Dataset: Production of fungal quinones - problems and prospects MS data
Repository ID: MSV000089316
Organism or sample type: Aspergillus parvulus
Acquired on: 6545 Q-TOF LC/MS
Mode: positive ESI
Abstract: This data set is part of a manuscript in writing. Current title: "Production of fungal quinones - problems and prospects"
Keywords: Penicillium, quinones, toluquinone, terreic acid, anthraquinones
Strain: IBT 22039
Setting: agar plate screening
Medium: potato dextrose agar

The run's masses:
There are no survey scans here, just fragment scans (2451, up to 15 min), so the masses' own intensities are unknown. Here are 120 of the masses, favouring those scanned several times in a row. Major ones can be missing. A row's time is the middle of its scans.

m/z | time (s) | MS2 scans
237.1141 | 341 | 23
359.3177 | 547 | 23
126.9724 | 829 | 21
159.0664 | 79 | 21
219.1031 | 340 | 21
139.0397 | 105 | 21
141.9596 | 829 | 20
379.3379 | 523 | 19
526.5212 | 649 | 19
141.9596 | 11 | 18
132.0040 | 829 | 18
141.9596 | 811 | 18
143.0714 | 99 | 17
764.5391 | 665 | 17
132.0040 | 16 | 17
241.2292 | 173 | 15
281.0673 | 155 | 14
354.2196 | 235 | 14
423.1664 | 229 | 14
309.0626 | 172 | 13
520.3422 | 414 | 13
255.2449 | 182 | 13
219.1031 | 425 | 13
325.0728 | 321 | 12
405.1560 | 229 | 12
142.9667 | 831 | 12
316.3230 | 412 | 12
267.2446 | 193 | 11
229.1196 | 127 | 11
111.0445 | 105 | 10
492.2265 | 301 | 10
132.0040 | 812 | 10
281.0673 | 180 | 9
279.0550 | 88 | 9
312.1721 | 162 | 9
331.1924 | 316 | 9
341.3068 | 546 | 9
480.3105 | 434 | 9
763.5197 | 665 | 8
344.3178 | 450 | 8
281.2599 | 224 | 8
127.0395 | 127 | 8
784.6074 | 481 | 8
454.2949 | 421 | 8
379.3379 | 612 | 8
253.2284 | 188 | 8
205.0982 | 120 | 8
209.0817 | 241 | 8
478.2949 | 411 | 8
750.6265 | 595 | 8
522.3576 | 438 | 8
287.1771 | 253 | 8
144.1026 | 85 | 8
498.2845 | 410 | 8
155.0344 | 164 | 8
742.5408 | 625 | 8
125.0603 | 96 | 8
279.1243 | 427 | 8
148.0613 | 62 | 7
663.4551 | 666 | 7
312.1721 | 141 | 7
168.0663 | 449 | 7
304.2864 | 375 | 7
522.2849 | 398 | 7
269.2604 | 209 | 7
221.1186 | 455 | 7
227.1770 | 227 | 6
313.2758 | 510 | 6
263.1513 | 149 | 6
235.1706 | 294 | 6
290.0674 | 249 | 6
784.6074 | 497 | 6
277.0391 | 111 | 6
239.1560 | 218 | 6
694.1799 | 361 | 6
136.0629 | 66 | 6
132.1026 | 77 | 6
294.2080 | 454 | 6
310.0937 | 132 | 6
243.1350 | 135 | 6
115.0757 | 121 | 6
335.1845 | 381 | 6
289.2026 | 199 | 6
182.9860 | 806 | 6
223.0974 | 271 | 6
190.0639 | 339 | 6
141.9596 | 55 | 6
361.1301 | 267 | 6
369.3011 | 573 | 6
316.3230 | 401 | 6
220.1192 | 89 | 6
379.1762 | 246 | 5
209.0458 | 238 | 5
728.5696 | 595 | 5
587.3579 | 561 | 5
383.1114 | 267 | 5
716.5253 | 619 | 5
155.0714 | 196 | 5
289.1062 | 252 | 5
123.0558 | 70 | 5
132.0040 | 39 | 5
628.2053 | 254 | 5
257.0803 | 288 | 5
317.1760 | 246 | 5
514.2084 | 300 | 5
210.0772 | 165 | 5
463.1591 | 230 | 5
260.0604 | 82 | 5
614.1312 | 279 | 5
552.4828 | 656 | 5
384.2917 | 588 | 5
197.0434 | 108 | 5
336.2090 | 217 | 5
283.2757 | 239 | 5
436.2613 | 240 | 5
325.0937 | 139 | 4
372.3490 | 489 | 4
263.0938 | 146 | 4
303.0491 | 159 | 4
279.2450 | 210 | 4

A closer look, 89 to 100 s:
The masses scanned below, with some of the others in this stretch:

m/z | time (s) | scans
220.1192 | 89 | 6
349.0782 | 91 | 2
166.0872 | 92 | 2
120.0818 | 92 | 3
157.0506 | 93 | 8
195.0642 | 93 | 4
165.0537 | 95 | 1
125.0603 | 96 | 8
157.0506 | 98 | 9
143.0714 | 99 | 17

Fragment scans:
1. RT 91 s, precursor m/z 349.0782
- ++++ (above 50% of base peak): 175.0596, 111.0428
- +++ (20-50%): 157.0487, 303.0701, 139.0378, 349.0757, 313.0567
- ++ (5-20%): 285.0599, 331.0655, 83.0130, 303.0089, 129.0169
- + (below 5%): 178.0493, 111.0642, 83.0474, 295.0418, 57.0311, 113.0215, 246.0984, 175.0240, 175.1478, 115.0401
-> Ion formula probably C13H17O11+. Confidence 0.87.
Annotated peaks: m/z 83.0130 C4H3O2+; m/z 111.0428 C6H7O2+; m/z 129.0169 C5H5O4+; m/z 139.0378 C7H7O3+; m/z 157.0487 C7H9O4+; m/z 175.0596 C7H11O5+; m/z 285.0599 C12H13O8+ (CH2O2 + H2O lost); m/z 303.0701 C12H15O9+ (CH2O2 lost); m/z 331.0655 C13H15O10+ (H2O lost); m/z 349.0757 C13H17O11+ precursor

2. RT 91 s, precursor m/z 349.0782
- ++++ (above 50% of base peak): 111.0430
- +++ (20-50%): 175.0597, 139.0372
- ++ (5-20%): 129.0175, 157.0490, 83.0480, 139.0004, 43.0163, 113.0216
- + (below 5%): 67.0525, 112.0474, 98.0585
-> Ion formula probably C13H17O11+. Confidence 0.87.
Annotated peaks: m/z 83.0480 C5H7O+; m/z 111.0430 C6H7O2+; m/z 113.0216 C5H5O3+; m/z 129.0175 C5H5O4+; m/z 139.0372 C7H7O3+; m/z 157.0490 C7H9O4+; m/z 175.0597 C7H11O5+

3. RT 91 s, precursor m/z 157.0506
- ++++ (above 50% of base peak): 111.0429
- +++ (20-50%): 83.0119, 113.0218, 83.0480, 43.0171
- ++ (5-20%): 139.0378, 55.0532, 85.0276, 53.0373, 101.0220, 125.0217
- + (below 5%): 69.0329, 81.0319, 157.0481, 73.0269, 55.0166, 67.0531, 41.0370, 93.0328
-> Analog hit: Monomethyl glutaric acid | COC(=O)CCCC(=O)O | [M+H-H2O]+ | delta +27.9949 | +CO. 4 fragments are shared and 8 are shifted. Ion formula C7H9O4+. Treat the relationship as a lead only.
Annotated peaks: m/z 53.0373 C4H5+; m/z 55.0166 C3H3O+; m/z 55.0532 C4H7+; m/z 67.0531 C5H7+ (C2H2O4 lost); m/z 69.0329 C4H5O+ (C3H4O3 lost); m/z 73.0269 C3H5O2+ (C4H4O2 lost); m/z 83.0119 C4H3O2+ (C3H6O2 lost); m/z 83.0480 C5H7O+ (C2H2O3 lost); m/z 85.0276 C4H5O2+ (C3H4O2 lost); m/z 93.0328 C6H5O+ (CH2O2 + H2O lost); m/z 101.0220 C4H5O3+ (C3H4O lost); m/z 111.0429 C6H7O2+ (CH2O2 lost); m/z 113.0218 C5H5O3+ (C2H4O lost); m/z 139.0378 C7H7O3+ (H2O lost); m/z 157.0481 C7H9O4+ precursor

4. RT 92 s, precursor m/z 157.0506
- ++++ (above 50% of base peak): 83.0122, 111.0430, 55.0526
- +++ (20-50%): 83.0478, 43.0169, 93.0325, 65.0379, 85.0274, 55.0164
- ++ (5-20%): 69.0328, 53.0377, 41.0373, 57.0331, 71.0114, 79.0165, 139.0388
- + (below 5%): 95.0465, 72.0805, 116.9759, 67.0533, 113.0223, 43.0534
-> The ion is C7H9O4+. Possibly formed in the source. Confidence 1.00.
Annotated peaks: m/z 41.0373 C3H5+; m/z 43.0169 C2H3O+; m/z 53.0377 C4H5+; m/z 57.0331 C3H5O+; m/z 65.0379 C5H5+ (C2H4O4 lost); m/z 69.0328 C4H5O+ (C3H4O3 lost); m/z 71.0114 C3H3O2+ (C4H6O2 lost); m/z 79.0165 C5H3O+ (C2H6O3 lost); m/z 83.0122 C4H3O2+ (C3H6O2 lost); m/z 83.0478 C5H7O+ (C2H2O3 lost); m/z 85.0274 C4H5O2+ (C3H4O2 lost); m/z 93.0325 C6H5O+ (CH2O2 + H2O lost); m/z 111.0430 C6H7O2+ (CH2O2 lost); m/z 139.0388 C7H7O3+ (H2O lost)

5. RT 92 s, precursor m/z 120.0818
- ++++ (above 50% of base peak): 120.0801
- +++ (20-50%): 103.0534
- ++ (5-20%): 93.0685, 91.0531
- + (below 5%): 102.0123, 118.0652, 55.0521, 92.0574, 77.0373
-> The ion is C8H10N+. Confidence 1.00.
Annotated peaks: m/z 77.0373 C6H5+ (C2H5N lost); m/z 91.0531 C7H7+ (CH3N lost); m/z 93.0685 C7H9+ (HCN lost); m/z 103.0534 C8H7+ (NH3 lost); m/z 120.0801 C8H10N+ precursor

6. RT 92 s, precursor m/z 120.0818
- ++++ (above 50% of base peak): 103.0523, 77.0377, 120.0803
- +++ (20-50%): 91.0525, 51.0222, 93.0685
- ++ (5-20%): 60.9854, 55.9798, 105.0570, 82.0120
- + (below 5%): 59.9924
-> The ion is C8H10N+. A better scan would help confirm this.

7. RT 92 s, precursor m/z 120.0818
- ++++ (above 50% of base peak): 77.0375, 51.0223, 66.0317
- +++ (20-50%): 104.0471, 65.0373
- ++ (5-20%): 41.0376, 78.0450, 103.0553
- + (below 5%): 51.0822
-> The ion is C8H10N+. Confidence 1.00. Class: Benzene and substituted derivatives.
Annotated peaks: m/z 41.0376 C3H5+ (C5H5N lost); m/z 51.0223 C4H3+ (C4H7N lost); m/z 65.0373 C5H5+ (C3H5N lost); m/z 77.0375 C6H5+ (C2H5N lost); m/z 78.0450 C6H6+•

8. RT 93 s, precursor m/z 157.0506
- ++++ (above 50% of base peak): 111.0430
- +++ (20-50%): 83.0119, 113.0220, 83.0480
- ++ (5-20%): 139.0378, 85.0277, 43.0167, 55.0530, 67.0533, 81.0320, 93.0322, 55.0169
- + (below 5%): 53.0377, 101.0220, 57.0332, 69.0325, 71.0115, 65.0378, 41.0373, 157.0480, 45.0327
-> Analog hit: Monomethyl glutaric acid | COC(=O)CCCC(=O)O | [M+H-H2O]+ | delta +27.9949 | +CO. (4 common, 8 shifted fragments) That gives C7H9O4+. The link is tentative.
Annotated peaks: m/z 53.0377 C4H5+; m/z 55.0169 C3H3O+; m/z 55.0530 C4H7+; m/z 57.0332 C3H5O+; m/z 65.0378 C5H5+ (C2H4O4 lost); m/z 67.0533 C5H7+ (C2H2O4 lost); m/z 69.0325 C4H5O+ (C3H4O3 lost); m/z 81.0320 C5H5O+ (C2H4O3 lost); m/z 83.0119 C4H3O2+ (C3H6O2 lost); m/z 83.0480 C5H7O+ (C2H2O3 lost); m/z 85.0277 C4H5O2+ (C3H4O2 lost); m/z 93.0322 C6H5O+ (CH2O2 + H2O lost); m/z 101.0220 C4H5O3+ (C3H4O lost); m/z 111.0430 C6H7O2+ (CH2O2 lost); m/z 113.0220 C5H5O3+ (C2H4O lost); m/z 139.0378 C7H7O3+ (H2O lost); m/z 157.0480 C7H9O4+ precursor

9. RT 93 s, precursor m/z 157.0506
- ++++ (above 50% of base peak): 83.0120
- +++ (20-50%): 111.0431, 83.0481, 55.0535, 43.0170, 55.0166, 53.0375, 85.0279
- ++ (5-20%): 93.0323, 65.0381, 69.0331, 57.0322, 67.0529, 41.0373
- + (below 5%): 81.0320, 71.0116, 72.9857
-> The ion is C7H9O4+. Confidence 1.00.
Annotated peaks: m/z 41.0373 C3H5+; m/z 43.0170 C2H3O+; m/z 53.0375 C4H5+; m/z 55.0166 C3H3O+; m/z 55.0535 C4H7+; m/z 57.0322 C3H5O+; m/z 65.0381 C5H5+ (C2H4O4 lost); m/z 67.0529 C5H7+ (C2H2O4 lost); m/z 69.0331 C4H5O+ (C3H4O3 lost); m/z 83.0120 C4H3O2+ (C3H6O2 lost); m/z 83.0481 C5H7O+ (C2H2O3 lost); m/z 85.0279 C4H5O2+ (C3H4O2 lost); m/z 93.0323 C6H5O+ (CH2O2 + H2O lost); m/z 111.0431 C6H7O2+ (CH2O2 lost)

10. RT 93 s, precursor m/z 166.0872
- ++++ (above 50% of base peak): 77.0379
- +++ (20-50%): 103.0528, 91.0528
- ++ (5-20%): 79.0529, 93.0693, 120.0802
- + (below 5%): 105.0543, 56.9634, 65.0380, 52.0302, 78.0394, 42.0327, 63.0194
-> Putatively Phenylalanine (C9H11NO2, [M+H]+): NC(Cc1ccccc1)C(=O)O.
Annotated peaks: m/z 42.0327 C2H4N+; m/z 65.0380 C5H5+; m/z 77.0379 C6H5+ phenyl; m/z 79.0529 C6H7+ from *c1ccccc1; m/z 91.0528 C7H7+ benzyl/tropylium; m/z 93.0693 C7H9+ from *Cc1ccccc1; m/z 103.0528 C8H7+ (CH5NO2 lost); m/z 120.0802 C8H10N+ phenylalanine immonium

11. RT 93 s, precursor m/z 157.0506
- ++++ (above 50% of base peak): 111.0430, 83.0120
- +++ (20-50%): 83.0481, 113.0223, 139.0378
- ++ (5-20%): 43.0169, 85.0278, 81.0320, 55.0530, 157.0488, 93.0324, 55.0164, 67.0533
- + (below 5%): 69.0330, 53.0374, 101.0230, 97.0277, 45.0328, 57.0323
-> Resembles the [M+H-H2O]+ spectrum of Monomethyl glutaric acid (COC(=O)CCCC(=O)O, m/z 129.0546); the precursor differs by +CO. 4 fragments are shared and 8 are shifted. Ion formula C7H9O4+. The scaffold is a hypothesis.
Annotated peaks: m/z 53.0374 C4H5+; m/z 55.0530 C4H7+; m/z 57.0323 C3H5O+; m/z 67.0533 C5H7+ (C2H2O4 lost); m/z 69.0330 C4H5O+ (C3H4O3 lost); m/z 81.0320 C5H5O+ (C2H4O3 lost); m/z 83.0120 C4H3O2+ (C3H6O2 lost); m/z 83.0481 C5H7O+ (C2H2O3 lost); m/z 85.0278 C4H5O2+ (C3H4O2 lost); m/z 93.0324 C6H5O+ (CH2O2 + H2O lost); m/z 97.0277 C5H5O2+ (C2H4O2 lost); m/z 101.0230 C4H5O3+ (C3H4O lost); m/z 111.0430 C6H7O2+ (CH2O2 lost); m/z 113.0223 C5H5O3+ (C2H4O lost); m/z 139.0378 C7H7O3+ (H2O lost); m/z 157.0488 C7H9O4+ precursor

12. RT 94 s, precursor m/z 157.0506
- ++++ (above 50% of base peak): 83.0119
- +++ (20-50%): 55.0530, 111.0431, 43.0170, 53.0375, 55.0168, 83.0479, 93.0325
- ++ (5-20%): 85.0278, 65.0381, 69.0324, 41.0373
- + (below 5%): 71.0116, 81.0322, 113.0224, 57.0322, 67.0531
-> The ion is C7H9O4+. Confidence 1.00.
Annotated peaks: m/z 41.0373 C3H5+; m/z 43.0170 C2H3O+; m/z 53.0375 C4H5+; m/z 55.0168 C3H3O+; m/z 55.0530 C4H7+; m/z 65.0381 C5H5+ (C2H4O4 lost); m/z 69.0324 C4H5O+ (C3H4O3 lost); m/z 71.0116 C3H3O2+ (C4H6O2 lost); m/z 83.0119 C4H3O2+ (C3H6O2 lost); m/z 83.0479 C5H7O+ (C2H2O3 lost); m/z 85.0278 C4H5O2+ (C3H4O2 lost); m/z 93.0325 C6H5O+ (CH2O2 + H2O lost); m/z 111.0431 C6H7O2+ (CH2O2 lost)

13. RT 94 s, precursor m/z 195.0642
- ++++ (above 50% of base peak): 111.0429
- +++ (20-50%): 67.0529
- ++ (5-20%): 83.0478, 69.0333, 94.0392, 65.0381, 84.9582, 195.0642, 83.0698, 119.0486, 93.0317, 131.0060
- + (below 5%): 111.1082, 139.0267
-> Ion formula probably C8H12NaO4+. A better scan would help confirm this. Confidence 0.70.
Candidates for C8H12O4 [M+Na]+, with the chance of each: Ethyl 2,4-dioxohexanoate, CCOC(=O)C(=O)CC(=O)CC (22%); other (78%)
Annotated peaks: m/z 65.0381 C5H5+; m/z 67.0529 C5H7+; m/z 69.0333 C4H5O+; m/z 83.0478 C5H7O+; m/z 111.0429 C6H7O2+ (C2H5NaO2 lost); m/z 119.0486 C8H7O+

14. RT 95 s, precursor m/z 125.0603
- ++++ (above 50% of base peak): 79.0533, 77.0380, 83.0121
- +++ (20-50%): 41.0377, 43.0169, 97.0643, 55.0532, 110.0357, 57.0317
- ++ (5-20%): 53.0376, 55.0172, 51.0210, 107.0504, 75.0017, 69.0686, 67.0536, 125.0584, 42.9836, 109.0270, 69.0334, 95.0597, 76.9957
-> The ion is C7H9O2+. Confidence 1.00.
Annotated peaks: m/z 41.0377 C3H5+ (C4H4O2 lost); m/z 43.0169 C2H3O+ (C5H6O lost); m/z 53.0376 C4H5+ (C3H4O2 lost); m/z 55.0172 C3H3O+ (C4H6O lost); m/z 55.0532 C4H7+ (C3H2O2 lost); m/z 67.0536 C5H7+ (C2H2O2 lost); m/z 69.0334 C4H5O+ (C3H4O lost); m/z 69.0686 C5H9+ (C2O2 lost); m/z 77.0380 C6H5+ (CH4O2 lost); m/z 79.0533 C6H7+ (CH2O2 lost); m/z 83.0121 C4H3O2+ (C3H6 lost); m/z 97.0643 C6H9O+ (CO lost); m/z 109.0270 C6H5O2+ (CH4 lost); m/z 110.0357 C6H6O2+•; m/z 125.0584 C7H9O2+ precursor

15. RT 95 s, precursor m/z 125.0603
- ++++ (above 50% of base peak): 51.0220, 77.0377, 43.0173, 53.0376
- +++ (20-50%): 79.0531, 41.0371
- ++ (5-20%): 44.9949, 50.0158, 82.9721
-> The ion is C7H9O2+. Confidence 1.00.
Annotated peaks: m/z 43.0173 C2H3O+ (C5H6O lost); m/z 51.0220 C4H3+ (C3H6O2 lost); m/z 53.0376 C4H5+ (C3H4O2 lost); m/z 77.0377 C6H5+ (CH4O2 lost); m/z 79.0531 C6H7+ (CH2O2 lost)

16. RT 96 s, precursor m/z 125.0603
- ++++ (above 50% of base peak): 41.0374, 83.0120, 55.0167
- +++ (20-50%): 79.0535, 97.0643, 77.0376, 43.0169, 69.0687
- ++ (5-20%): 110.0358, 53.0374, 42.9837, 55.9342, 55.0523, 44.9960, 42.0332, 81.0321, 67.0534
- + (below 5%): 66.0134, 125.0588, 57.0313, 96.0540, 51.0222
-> The ion is C7H9O2+. Confidence 1.00.
Annotated peaks: m/z 41.0374 C3H5+ (C4H4O2 lost); m/z 43.0169 C2H3O+ (C5H6O lost); m/z 44.9960 CHO2+ (C6H8 lost); m/z 53.0374 C4H5+ (C3H4O2 lost); m/z 55.0167 C3H3O+ (C4H6O lost); m/z 67.0534 C5H7+ (C2H2O2 lost); m/z 69.0687 C5H9+ (C2O2 lost); m/z 77.0376 C6H5+ (CH4O2 lost); m/z 79.0535 C6H7+ (CH2O2 lost); m/z 81.0321 C5H5O+ (C2H4O lost); m/z 83.0120 C4H3O2+ (C3H6 lost); m/z 97.0643 C6H9O+ (CO lost); m/z 110.0358 C6H6O2+•; m/z 125.0588 C7H9O2+ precursor

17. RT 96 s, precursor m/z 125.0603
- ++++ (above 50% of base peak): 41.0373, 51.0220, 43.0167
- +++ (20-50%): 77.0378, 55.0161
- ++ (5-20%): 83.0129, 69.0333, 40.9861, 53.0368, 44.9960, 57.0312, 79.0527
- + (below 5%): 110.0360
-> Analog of 1,3-Cyclohexanedione (O=C1CCCC(=O)C1); mass difference +12.0000, +C. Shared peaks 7, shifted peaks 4. That gives C7H8O2 ([M+H]+). The formula is firmer than the structure.
Annotated peaks: m/z 41.0373 C3H5+ (C4H4O2 lost); m/z 43.0167 C2H3O+ (C5H6O lost); m/z 44.9960 CHO2+ (C6H8 lost); m/z 51.0220 C4H3+ (C3H6O2 lost); m/z 69.0333 C4H5O+ (C3H4O lost); m/z 77.0378 C6H5+ (CH4O2 lost); m/z 79.0527 C6H7+ (CH2O2 lost); m/z 83.0129 C4H3O2+ (C3H6 lost)

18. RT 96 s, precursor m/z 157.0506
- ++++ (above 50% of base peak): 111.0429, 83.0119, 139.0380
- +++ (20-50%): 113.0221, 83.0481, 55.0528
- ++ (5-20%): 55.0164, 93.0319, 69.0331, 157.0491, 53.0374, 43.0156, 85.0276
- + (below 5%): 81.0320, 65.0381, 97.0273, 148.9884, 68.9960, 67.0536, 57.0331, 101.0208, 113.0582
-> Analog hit: Monomethyl glutaric acid | COC(=O)CCCC(=O)O | [M+H-H2O]+ | delta +27.9949 | +CO. 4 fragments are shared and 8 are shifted. Ion formula C7H9O4+. The link is tentative.
Annotated peaks: m/z 53.0374 C4H5+; m/z 55.0164 C3H3O+; m/z 55.0528 C4H7+; m/z 57.0331 C3H5O+; m/z 65.0381 C5H5+ (C2H4O4 lost); m/z 67.0536 C5H7+ (C2H2O4 lost); m/z 69.0331 C4H5O+ (C3H4O3 lost); m/z 81.0320 C5H5O+ (C2H4O3 lost); m/z 83.0119 C4H3O2+ (C3H6O2 lost); m/z 83.0481 C5H7O+ (C2H2O3 lost); m/z 85.0276 C4H5O2+ (C3H4O2 lost); m/z 93.0319 C6H5O+ (CH2O2 + H2O lost); m/z 97.0273 C5H5O2+ (C2H4O2 lost); m/z 111.0429 C6H7O2+ (CH2O2 lost); m/z 113.0221 C5H5O3+ (C2H4O lost); m/z 139.0380 C7H7O3+ (H2O lost); m/z 157.0491 C7H9O4+ precursor

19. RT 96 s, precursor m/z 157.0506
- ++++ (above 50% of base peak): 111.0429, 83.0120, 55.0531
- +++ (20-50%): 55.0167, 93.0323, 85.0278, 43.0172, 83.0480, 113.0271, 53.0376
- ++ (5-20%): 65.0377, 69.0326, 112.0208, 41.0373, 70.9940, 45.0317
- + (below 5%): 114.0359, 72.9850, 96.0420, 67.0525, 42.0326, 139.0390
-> Likely formula C7H8O4 ([M+H]+, ion C7H9O4+). Confidence 0.96.
Candidates for C7H8O4 [M+H]+, with the chance of each: 2,5-bis(hydroxymethyl)pyran-4-one, O=c1cc(CO)occ1CO (8%); 3-hydroxy-2-(hydroxymethyl)-6-methylpyran-4-one, Cc1cc(=O)c(O)c(CO)o1 (4%); 3-hydroxy-6-(hydroxymethyl)-2-methylpyran-4-one, Cc1oc(CO)cc(=O)c1O (4%); other (84%)
Annotated peaks: m/z 41.0373 C3H5+; m/z 43.0172 C2H3O+; m/z 53.0376 C4H5+; m/z 55.0167 C3H3O+; m/z 55.0531 C4H7+; m/z 65.0377 C5H5+ (C2H4O4 lost); m/z 69.0326 C4H5O+ (C3H4O3 lost); m/z 83.0120 C4H3O2+ (C3H6O2 lost); m/z 83.0480 C5H7O+ (C2H2O3 lost); m/z 85.0278 C4H5O2+ (C3H4O2 lost); m/z 93.0323 C6H5O+ (CH2O2 + H2O lost); m/z 111.0429 C6H7O2+ (CH2O2 lost)

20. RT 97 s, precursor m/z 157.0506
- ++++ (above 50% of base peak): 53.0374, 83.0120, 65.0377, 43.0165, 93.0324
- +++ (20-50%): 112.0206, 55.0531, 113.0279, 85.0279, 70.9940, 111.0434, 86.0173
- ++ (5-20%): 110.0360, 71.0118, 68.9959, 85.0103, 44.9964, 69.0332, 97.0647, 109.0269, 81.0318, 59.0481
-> Likely formula C7H8O4 ([M+H]+, ion C7H9O4+). Confidence 0.78.
Annotated peaks: m/z 44.9964 CHO2+; m/z 53.0374 C4H5+; m/z 55.0531 C4H7+; m/z 59.0481 C3H7O+ (C4H2O3 lost); m/z 65.0377 C5H5+ (C2H4O4 lost); m/z 68.9959 C3HO2+ (C4H8O2 lost); m/z 69.0332 C4H5O+ (C3H4O3 lost); m/z 71.0118 C3H3O2+ (C4H6O2 lost); m/z 83.0120 C4H3O2+ (C3H6O2 lost); m/z 85.0279 C4H5O2+ (C3H4O2 lost); m/z 93.0324 C6H5O+ (CH2O2 + H2O lost); m/z 109.0269 C6H5O2+ (CH4O2 lost); m/z 110.0360 C6H6O2+•; m/z 111.0434 C6H7O2+ (CH2O2 lost)

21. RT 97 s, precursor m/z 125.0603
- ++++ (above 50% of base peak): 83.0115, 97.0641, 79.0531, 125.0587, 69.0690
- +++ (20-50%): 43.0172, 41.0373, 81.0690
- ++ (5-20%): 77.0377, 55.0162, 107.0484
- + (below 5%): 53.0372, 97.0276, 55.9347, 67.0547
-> The ion is C7H9O2+. Confidence 1.00.
Annotated peaks: m/z 41.0373 C3H5+ (C4H4O2 lost); m/z 43.0172 C2H3O+ (C5H6O lost); m/z 69.0690 C5H9+ (C2O2 lost); m/z 77.0377 C6H5+ (CH4O2 lost); m/z 79.0531 C6H7+ (CH2O2 lost); m/z 81.0690 C6H9+ (CO2 lost); m/z 83.0115 C4H3O2+ (C3H6 lost); m/z 97.0641 C6H9O+ (CO lost); m/z 107.0484 C7H7O+ (H2O lost); m/z 125.0587 C7H9O2+ precursor

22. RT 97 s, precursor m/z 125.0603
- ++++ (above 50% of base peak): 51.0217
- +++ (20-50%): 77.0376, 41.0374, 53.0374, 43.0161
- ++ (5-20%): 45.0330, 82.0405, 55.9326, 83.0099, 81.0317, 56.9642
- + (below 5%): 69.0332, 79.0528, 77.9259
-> The ion is C7H9O2+. Confidence 1.00.
Annotated peaks: m/z 41.0374 C3H5+ (C4H4O2 lost); m/z 45.0330 C2H5O+ (C5H4O lost); m/z 51.0217 C4H3+ (C3H6O2 lost); m/z 53.0374 C4H5+ (C3H4O2 lost); m/z 77.0376 C6H5+ (CH4O2 lost)

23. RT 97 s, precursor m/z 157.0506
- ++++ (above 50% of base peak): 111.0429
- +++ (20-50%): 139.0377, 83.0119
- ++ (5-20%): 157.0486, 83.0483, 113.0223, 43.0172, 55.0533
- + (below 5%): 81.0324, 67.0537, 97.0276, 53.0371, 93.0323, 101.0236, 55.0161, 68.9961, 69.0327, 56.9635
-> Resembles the [M+H-H2O]+ spectrum of Monomethyl glutaric acid (COC(=O)CCCC(=O)O, m/z 129.0546); the precursor differs by +CO. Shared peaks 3, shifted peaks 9. Ion formula C7H9O4+. Treat the relationship as a lead only.
Annotated peaks: m/z 55.0533 C4H7+; m/z 67.0537 C5H7+ (C2H2O4 lost); m/z 69.0327 C4H5O+ (C3H4O3 lost); m/z 81.0324 C5H5O+ (C2H4O3 lost); m/z 83.0119 C4H3O2+ (C3H6O2 lost); m/z 83.0483 C5H7O+ (C2H2O3 lost); m/z 93.0323 C6H5O+ (CH2O2 + H2O lost); m/z 97.0276 C5H5O2+ (C2H4O2 lost); m/z 101.0236 C4H5O3+ (C3H4O lost); m/z 111.0429 C6H7O2+ (CH2O2 lost); m/z 113.0223 C5H5O3+ (C2H4O lost); m/z 139.0377 C7H7O3+ (H2O lost); m/z 157.0486 C7H9O4+ precursor

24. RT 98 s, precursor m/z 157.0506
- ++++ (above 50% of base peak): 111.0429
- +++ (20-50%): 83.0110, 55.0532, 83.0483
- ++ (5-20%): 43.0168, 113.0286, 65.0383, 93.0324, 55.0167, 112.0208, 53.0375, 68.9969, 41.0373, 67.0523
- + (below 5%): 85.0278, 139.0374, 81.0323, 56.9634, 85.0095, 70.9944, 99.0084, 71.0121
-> Likely formula C7H8O4 ([M+H]+, ion C7H9O4+). Confidence 0.98.
Candidates for C7H8O4 [M+H]+, with the chance of each: 2,5-bis(hydroxymethyl)pyran-4-one, O=c1cc(CO)occ1CO (8%); 3-hydroxy-2-(hydroxymethyl)-6-methylpyran-4-one, Cc1cc(=O)c(O)c(CO)o1 (4%); 3-hydroxy-6-(hydroxymethyl)-2-methylpyran-4-one, Cc1oc(CO)cc(=O)c1O (4%); other (84%)
Annotated peaks: m/z 41.0373 C3H5+; m/z 43.0168 C2H3O+; m/z 53.0375 C4H5+; m/z 55.0167 C3H3O+; m/z 55.0532 C4H7+; m/z 65.0383 C5H5+ (C2H4O4 lost); m/z 68.9969 C3HO2+ (C4H8O2 lost); m/z 81.0323 C5H5O+ (C2H4O3 lost); m/z 83.0483 C5H7O+ (C2H2O3 lost); m/z 85.0278 C4H5O2+ (C3H4O2 lost); m/z 93.0324 C6H5O+ (CH2O2 + H2O lost); m/z 111.0429 C6H7O2+ (CH2O2 lost); m/z 139.0374 C7H7O3+ (H2O lost)

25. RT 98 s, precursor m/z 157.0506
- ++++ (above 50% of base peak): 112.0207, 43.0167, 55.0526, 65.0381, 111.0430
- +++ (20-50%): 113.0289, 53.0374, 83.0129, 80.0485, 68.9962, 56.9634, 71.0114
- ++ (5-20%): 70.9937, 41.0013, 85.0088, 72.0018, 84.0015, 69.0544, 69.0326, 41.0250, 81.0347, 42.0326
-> Likely formula C7H8O4 ([M+H]+, ion C7H9O4+). A better scan would help confirm this. Confidence 0.73.
Annotated peaks: m/z 41.0013 C2HO+; m/z 43.0167 C2H3O+; m/z 53.0374 C4H5+; m/z 65.0381 C5H5+ (C2H4O4 lost); m/z 68.9962 C3HO2+ (C4H8O2 lost); m/z 69.0326 C4H5O+ (C3H4O3 lost); m/z 71.0114 C3H3O2+ (C4H6O2 lost); m/z 83.0129 C4H3O2+ (C3H6O2 lost); m/z 111.0430 C6H7O2+ (CH2O2 lost)

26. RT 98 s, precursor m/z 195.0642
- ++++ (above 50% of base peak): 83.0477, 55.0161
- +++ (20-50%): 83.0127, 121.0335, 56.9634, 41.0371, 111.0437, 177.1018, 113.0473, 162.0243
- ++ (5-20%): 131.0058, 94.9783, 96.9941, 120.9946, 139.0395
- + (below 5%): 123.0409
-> Ion formula probably C8H12NaO4+. A better scan would help confirm this.

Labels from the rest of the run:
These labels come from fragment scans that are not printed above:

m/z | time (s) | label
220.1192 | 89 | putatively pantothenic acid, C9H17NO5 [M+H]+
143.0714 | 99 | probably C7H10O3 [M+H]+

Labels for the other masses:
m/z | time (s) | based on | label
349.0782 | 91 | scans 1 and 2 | tentatively C13H17O11+
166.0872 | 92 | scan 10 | putatively Phenylalanine, C9H11NO2 [M+H]+
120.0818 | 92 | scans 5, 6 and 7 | C8H10N+
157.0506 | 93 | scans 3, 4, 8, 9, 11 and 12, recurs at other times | C7H9O4+ (perhaps background, or a peak's tail)
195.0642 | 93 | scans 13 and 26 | tentatively C8H12NaO4+
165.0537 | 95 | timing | probably [M+Na]+ of the molecule that gives 143.0714 (C7H10O3)
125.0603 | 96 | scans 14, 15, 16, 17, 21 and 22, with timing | probably [M+H-H2O]+ of the molecule that gives 143.0714 (C7H10O3)
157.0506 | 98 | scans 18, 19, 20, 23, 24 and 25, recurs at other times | probably C7H8O4 [M+H]+ (perhaps background, or a peak's tail)

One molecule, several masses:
- At 99 s, 3 masses probably come from one molecule, C7H10O3: 143.0714 [M+H]+, 165.0537 [M+Na]+ and 125.0603 [M+H-H2O]+.